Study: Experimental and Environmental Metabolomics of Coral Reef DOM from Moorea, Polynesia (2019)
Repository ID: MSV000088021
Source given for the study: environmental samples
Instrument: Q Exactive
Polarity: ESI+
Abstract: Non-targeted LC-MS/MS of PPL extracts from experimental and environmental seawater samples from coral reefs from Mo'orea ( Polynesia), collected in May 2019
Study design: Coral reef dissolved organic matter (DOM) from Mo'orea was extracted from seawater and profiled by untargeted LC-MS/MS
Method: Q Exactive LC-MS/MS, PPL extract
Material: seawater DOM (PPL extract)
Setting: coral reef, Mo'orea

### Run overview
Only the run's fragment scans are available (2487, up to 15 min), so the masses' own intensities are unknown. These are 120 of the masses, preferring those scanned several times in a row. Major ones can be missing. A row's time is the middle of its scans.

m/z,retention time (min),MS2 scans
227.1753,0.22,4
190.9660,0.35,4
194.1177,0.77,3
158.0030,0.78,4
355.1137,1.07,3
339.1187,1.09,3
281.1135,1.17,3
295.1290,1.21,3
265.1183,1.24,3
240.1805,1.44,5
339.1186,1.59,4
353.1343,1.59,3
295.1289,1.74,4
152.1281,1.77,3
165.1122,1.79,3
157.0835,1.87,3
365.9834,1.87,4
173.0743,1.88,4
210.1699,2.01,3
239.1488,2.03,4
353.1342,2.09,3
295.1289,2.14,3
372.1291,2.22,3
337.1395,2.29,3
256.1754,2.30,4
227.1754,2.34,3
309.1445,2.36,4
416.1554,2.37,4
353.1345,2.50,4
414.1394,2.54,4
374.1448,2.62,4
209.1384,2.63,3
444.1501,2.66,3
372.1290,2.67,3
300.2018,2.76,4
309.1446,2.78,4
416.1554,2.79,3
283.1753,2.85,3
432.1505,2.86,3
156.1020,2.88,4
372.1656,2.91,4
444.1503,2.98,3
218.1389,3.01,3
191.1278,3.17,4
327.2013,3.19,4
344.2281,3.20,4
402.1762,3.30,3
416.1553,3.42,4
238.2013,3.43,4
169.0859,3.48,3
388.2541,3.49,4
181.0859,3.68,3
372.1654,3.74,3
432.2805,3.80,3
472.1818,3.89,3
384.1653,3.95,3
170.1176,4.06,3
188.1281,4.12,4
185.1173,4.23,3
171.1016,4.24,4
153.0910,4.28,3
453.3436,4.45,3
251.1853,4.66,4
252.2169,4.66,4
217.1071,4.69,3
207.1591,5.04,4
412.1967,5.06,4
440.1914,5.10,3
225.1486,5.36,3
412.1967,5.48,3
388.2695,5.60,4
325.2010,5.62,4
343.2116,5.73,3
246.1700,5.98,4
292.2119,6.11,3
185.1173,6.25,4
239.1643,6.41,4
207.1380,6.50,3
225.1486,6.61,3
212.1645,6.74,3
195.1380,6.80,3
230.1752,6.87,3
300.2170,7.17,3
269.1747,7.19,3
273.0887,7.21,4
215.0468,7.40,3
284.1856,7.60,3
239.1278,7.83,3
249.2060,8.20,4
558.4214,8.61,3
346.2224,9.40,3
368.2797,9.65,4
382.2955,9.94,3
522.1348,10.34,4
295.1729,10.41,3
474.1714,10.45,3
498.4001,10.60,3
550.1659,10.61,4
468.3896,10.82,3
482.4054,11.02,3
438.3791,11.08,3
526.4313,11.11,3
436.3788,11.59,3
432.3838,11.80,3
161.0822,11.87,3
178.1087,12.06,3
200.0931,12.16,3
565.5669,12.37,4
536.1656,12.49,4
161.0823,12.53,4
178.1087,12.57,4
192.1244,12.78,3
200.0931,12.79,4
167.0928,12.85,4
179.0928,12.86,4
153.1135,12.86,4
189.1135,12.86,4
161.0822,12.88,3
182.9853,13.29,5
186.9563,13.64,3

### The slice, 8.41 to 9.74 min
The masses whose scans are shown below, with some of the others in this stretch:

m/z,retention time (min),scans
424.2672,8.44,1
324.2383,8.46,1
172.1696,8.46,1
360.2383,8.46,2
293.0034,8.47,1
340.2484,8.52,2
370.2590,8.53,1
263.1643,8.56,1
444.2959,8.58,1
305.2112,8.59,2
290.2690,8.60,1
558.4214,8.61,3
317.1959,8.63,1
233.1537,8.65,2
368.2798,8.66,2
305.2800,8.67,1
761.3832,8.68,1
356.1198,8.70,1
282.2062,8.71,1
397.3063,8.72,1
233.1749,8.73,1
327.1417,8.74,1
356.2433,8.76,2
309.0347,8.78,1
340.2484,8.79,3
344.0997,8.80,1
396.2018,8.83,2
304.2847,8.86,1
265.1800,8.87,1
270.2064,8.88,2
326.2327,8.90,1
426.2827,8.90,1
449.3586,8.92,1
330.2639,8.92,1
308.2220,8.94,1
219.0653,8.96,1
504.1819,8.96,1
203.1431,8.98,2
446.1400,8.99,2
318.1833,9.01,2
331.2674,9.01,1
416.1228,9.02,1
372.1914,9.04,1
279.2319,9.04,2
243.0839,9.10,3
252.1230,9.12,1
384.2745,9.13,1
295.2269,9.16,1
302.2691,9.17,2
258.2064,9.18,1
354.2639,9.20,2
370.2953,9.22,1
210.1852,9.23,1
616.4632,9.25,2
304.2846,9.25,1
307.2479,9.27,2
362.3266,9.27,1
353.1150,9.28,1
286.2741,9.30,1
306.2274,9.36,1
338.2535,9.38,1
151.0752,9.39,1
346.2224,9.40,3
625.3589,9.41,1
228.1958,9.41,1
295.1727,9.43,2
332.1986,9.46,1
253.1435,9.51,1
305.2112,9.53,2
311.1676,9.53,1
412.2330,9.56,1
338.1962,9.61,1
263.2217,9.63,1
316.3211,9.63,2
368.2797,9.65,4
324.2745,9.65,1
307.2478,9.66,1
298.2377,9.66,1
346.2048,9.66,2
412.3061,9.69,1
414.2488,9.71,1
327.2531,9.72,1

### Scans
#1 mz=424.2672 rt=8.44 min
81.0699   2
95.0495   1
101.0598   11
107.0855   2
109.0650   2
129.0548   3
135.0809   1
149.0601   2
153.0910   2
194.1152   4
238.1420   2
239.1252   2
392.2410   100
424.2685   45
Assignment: Precursor loses CH4O to 392.2410. Best ion formula, uncertain: C21H39NNaO6+.

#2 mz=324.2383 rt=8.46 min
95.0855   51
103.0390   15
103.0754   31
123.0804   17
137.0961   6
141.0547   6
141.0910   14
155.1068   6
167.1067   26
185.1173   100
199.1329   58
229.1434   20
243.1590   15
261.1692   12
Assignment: Ion C15H34NO6+, likely [M+NH4]+ of C15H30O6; structure open.

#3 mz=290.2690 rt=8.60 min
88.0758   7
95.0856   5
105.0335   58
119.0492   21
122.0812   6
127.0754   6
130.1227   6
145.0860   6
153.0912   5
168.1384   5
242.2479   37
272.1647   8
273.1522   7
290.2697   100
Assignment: Ion formula C16H36NO3+; adduct and structure open.

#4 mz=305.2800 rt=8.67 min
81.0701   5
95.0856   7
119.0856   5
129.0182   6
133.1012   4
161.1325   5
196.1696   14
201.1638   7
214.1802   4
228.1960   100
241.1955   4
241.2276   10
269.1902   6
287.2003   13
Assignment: By mass alone: 95.0856 C7H11+, 81.0701 C6H9+. Tentative formulas, best first: C16H37N2O3+ 0.09. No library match.

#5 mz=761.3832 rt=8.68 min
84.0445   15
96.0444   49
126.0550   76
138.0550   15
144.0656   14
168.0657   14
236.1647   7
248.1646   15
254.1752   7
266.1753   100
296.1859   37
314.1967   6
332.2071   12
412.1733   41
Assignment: By mass alone: 144.0656 C6H10NO3+, 138.0550 C7H8NO2+, 126.0550 C6H8NO2+, 96.0444 C5H6NO+, 84.0445 C4H6NO+. No confident formula. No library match.

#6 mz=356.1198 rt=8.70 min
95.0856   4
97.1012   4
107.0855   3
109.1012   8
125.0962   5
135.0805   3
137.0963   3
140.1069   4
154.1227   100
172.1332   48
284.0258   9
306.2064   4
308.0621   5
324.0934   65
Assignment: Precursor loses CH4O to 324.0934. By mass alone: 172.1332 C9H18NO2+, 154.1227 C9H16NO+, 109.1012 C8H13+. Tentative formulas, best first: C13H26NO6S2+ 0.13. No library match.

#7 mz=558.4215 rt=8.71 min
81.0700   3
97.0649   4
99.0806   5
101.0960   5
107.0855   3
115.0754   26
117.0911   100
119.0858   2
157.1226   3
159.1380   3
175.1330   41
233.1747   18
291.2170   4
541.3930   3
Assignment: Assigned product ions: 175.1330 C9H19O3+, 117.0911 C6H13O2+, 115.0754 C6H11O2+. Tentatively PPG (9), CC(O)COC(C)COC(C)COC(C)COC(C)COC(C)COC(C)COC(C)COC(C)CO (C27H56O10, [M+NH4]+).
Possible structures for C27H56O10 [M+NH4]+ (probability):
  PPG (9), CC(O)COC(C)COC(C)COC(C)COC(C)COC(C)COC(C)COC(C)COC(C)CO, p=0.66
  not listed, p=0.34

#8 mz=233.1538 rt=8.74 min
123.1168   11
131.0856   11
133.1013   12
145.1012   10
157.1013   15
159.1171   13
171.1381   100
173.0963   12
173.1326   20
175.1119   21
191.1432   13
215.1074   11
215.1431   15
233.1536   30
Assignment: Precursor loses H2O to 215.1431, C2H2O to 191.1432, C2H4O2 to 173.1326. Ion formula C15H21O2+; adduct and structure open.

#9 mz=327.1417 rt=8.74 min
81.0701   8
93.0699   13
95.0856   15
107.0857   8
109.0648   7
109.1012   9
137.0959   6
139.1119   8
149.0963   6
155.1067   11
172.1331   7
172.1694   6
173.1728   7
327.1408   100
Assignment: Ion C14H24NaO7+, likely [M+Na]+ of C14H24O7; structure open. Another ion of the same compound would help confirm this.

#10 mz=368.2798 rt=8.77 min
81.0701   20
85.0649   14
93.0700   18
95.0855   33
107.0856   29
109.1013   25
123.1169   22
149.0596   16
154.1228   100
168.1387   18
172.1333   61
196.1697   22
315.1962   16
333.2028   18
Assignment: Best ion formula, uncertain: C21H38NO4+.

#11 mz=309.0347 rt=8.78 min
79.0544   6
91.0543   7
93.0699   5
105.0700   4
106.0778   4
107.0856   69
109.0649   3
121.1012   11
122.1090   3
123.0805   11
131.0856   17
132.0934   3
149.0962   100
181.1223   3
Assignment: By mass alone: 107.0856 C8H11+, 93.0699 C7H9+, 91.0543 C7H7+, 79.0544 C6H7+. Tentative formulas, best first: C15H14ClO3S+ 0.30; C12H14BrN4O+ 0.14. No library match.

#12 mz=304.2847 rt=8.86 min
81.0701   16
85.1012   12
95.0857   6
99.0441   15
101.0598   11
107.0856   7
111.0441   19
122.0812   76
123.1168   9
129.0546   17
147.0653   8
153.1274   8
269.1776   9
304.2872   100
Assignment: Tentative formulas, best first: C17H38NO3+ 0.69. Assuming C17H38NO3+: fragments: 123.1168 C9H15+, 122.0812 C4H12NO3+, 101.0598 C5H9O2+, 99.0441 C5H7O2+, 85.1012 C6H13+, 81.0701 C6H9+. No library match.

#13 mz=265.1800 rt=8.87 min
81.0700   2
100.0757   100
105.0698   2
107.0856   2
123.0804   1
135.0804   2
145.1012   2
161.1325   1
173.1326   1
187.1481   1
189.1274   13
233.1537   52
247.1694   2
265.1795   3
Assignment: Precursor loses CH4O to 233.1537. Ion formula C16H25O3+; adduct and structure open. Some main peaks are unassigned, so the spectrum may be mixed.

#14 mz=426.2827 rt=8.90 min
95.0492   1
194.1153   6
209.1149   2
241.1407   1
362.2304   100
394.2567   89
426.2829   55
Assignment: Precursor loses CH4O to 394.2567. Best ion formula, uncertain: C21H41NNaO6+.

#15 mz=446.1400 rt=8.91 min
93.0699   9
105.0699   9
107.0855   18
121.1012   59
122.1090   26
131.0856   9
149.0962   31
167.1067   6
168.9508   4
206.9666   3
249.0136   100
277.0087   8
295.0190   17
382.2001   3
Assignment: By mass alone: 149.0962 C10H13O+, 131.0856 C10H11+, 121.1012 C9H13+, 107.0855 C8H11+, 105.0699 C8H9+. No confident formula. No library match.

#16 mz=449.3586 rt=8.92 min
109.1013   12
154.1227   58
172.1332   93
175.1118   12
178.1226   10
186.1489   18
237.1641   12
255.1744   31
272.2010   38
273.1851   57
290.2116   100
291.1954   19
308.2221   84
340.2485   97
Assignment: By mass alone: 172.1332 C9H18NO2+, 154.1227 C9H16NO+, 109.1013 C8H13+. No confident formula. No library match.

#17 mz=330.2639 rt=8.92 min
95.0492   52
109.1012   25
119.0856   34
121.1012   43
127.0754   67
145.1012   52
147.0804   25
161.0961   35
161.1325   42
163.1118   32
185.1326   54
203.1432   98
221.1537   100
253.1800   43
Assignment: Ion C18H36NO4+, likely [M+NH4]+ of C18H32O4; structure open. This scan alone may not settle the call.

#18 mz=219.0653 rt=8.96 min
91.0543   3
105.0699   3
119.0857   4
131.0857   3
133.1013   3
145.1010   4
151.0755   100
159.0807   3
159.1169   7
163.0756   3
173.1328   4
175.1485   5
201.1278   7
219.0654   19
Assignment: Best ion formula, uncertain: C12H11O4+.

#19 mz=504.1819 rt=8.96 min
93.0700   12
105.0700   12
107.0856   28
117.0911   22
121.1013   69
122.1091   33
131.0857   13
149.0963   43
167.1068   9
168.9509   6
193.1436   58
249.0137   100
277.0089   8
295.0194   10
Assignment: By mass alone: 149.0963 C10H13O+, 131.0857 C10H11+, 121.1013 C9H13+, 117.0911 C6H13O2+, 107.0856 C8H11+. Tentative formulas, best first: C22H35NO8PS+ 0.08. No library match.

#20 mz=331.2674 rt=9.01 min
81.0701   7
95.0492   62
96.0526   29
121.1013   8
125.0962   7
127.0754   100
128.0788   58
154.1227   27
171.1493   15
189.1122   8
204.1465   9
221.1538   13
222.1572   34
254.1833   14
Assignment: Best ion formula, uncertain: C18H36NO4+. What was isolated is the M+1 isotope of that ion.

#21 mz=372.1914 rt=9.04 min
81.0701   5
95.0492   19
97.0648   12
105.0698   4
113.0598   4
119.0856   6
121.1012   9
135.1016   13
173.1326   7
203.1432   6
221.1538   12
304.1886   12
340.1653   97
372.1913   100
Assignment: Precursor loses CH4O to 340.1653. By mass alone: 173.1326 C13H17+, 135.1016 C6H15O3+, 121.1012 C9H13+, 97.0648 C6H9O+, 95.0492 C6H7O+. Tentative formulas, best first: C20H26N3O4+ 0.35. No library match.

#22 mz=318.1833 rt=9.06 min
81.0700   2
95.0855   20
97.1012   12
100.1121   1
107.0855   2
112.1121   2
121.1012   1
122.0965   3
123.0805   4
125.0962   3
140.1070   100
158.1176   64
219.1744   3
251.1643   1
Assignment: By mass alone: 158.1176 C8H16NO2+, 140.1070 C8H14NO+, 97.1012 C7H13+, 95.0855 C7H11+. No confident formula. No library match.

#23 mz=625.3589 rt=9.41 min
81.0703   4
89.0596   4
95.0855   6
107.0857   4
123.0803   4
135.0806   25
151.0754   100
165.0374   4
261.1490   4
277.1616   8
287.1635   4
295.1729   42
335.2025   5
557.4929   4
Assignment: Fragment formulas: 295.1729 C17H27O2S+, 277.1616 C17H25OS+, 151.0754 C9H11O2+, 135.0806 C9H11O+. Best ion formula, uncertain: C34H57O6S2+.

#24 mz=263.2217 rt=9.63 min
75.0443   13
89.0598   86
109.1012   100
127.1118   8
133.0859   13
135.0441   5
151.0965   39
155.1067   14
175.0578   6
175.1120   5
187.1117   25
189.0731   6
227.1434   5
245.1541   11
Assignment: Assigned product ions: 151.0965 C6H15O4+, 109.1012 C8H13+. Ion C14H31O4+, likely [M+H]+ of C14H30O4; structure open.
Possible structures for C14H30O4 [M+H]+ (probability):
  2-[2-(2-octoxyethoxy)ethoxy]ethanol, CCCCCCCCOCCOCCOCCO, p=0.20
  not listed, p=0.80

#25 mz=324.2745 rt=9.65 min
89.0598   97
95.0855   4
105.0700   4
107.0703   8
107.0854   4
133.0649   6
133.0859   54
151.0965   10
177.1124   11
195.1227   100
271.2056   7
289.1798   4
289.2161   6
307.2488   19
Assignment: Ion C16H38NO5+, likely [M+NH4]+ of C16H34O5; structure open.
Possible structures for C16H34O5 [M+NH4]+ (probability):
  CCCCCCCCOCCOCCOCCOCCO, p=0.18
  not listed, p=0.82

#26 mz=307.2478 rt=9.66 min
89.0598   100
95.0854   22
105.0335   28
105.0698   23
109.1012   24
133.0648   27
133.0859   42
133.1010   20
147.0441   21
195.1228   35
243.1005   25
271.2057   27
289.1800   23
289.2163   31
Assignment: Appears at about the same time as scan 25, and together they fit one molecule, C16H34O5, as [M+NH4]+ there and [M+H]+ here. So this ion is probably C16H35O5+.
Possible structures for C16H34O5 [M+H]+ (probability):
  CCCCCCCCOCCOCCOCCOCCO, p=0.28
  not listed, p=0.72

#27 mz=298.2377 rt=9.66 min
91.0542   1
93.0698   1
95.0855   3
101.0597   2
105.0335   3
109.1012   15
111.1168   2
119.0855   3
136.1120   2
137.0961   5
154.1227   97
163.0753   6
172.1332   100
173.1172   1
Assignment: Assigned product ions: 172.1332 C9H18NO2+, 163.0753 C10H11O2+, 154.1227 C9H16NO+, 137.0961 C9H13O+, 109.1012 C8H13+. Ion C17H32NO3+, likely [M+H]+ of C17H31NO3; structure open.
Possible structures for C17H31NO3 [M+H]+ (probability):
  2-[1-[(octanoylamino)methyl]cyclohexyl]acetic acid, CCCCCCCC(=O)NCC1(CC(=O)O)CCCCC1, p=0.18
  not listed, p=0.82

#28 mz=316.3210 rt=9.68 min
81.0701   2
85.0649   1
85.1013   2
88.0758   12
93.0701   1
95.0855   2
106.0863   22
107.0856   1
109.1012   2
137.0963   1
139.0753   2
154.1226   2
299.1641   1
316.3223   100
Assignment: Ion formula C19H42NO2+; adduct and structure open.

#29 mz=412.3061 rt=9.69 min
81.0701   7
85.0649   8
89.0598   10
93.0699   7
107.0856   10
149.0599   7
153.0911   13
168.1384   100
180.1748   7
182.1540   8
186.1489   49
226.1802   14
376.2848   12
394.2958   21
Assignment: Ion C23H42NO5+, likely [M+H]+ of C23H41NO5; structure open.

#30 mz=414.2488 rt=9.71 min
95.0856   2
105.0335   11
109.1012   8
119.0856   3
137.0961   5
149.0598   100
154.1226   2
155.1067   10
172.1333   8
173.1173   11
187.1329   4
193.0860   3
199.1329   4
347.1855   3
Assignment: Ion formula C21H36NO7+; adduct and structure open.

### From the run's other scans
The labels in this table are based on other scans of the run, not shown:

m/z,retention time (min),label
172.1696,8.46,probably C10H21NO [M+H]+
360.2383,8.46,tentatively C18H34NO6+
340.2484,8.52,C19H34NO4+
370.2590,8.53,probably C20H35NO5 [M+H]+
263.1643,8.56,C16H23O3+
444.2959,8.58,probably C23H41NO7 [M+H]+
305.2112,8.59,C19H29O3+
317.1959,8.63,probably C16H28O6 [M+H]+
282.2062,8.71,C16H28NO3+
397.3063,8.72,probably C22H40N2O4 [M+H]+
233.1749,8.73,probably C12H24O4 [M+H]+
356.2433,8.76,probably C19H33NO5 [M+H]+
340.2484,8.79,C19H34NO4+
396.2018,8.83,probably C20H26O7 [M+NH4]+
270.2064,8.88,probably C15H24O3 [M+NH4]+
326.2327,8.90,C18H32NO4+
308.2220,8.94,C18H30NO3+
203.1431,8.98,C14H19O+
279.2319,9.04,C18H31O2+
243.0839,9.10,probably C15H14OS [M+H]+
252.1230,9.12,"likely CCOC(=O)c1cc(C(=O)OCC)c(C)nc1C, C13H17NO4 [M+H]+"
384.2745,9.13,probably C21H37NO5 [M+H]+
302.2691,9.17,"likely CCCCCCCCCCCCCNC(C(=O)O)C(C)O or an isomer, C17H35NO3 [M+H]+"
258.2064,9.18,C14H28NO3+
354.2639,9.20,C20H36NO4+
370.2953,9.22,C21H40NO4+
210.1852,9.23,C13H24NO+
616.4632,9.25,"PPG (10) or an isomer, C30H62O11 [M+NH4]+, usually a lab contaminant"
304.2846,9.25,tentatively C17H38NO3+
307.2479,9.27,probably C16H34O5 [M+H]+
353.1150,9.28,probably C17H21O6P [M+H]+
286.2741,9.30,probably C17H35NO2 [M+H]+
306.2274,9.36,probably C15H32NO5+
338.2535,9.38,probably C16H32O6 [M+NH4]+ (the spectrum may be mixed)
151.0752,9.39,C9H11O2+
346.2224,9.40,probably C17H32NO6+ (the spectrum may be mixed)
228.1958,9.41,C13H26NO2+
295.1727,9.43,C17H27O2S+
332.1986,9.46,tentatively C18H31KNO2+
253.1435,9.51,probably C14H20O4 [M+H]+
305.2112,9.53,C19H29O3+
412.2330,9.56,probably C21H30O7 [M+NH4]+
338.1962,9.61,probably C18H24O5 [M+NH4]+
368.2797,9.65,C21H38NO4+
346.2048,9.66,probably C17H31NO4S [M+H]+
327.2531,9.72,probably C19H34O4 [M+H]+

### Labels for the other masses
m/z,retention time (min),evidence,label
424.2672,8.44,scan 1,tentatively C21H39NNaO6+
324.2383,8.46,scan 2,probably C15H30O6 [M+NH4]+
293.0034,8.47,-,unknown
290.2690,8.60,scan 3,probably C16H36NO3+
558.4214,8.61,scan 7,"tentatively PPG (9), C27H56O10 [M+NH4]+, usually a lab contaminant"
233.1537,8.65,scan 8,C15H21O2+
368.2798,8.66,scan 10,tentatively C21H38NO4+
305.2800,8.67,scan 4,unknown
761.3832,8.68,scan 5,unknown
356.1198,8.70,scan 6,unknown
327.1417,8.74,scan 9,probably C14H24O7 [M+Na]+
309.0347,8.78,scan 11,unknown
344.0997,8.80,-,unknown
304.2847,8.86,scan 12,unknown
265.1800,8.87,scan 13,probably C16H25O3+ (the spectrum may be mixed)
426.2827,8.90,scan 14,tentatively C21H41NNaO6+
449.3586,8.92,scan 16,unknown
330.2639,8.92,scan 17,probably C18H32O4 [M+NH4]+
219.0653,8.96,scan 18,tentatively C12H11O4+
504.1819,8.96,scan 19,unknown
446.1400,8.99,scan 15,unknown
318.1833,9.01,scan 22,unknown
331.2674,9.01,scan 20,perhaps an isotope peak of C18H36NO4+
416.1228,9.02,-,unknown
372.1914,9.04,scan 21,unknown
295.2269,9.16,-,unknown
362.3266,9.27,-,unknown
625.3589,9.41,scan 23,tentatively C34H57O6S2+
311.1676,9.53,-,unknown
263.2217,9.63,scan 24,probably C14H30O4 [M+H]+
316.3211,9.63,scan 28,C19H42NO2+
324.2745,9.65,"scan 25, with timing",probably [M+NH4]+ of the molecule that gives 307.2478 (C16H34O5)
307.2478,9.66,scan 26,probably C16H34O5 [M+H]+
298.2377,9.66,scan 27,probably C17H31NO3 [M+H]+
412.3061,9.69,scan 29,probably C23H41NO5 [M+H]+
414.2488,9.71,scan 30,C21H36NO7+

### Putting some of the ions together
- At 9.66 min, 2 masses probably come from one molecule, C16H34O5: 307.2478 [M+H]+ and 324.2745 [M+NH4]+.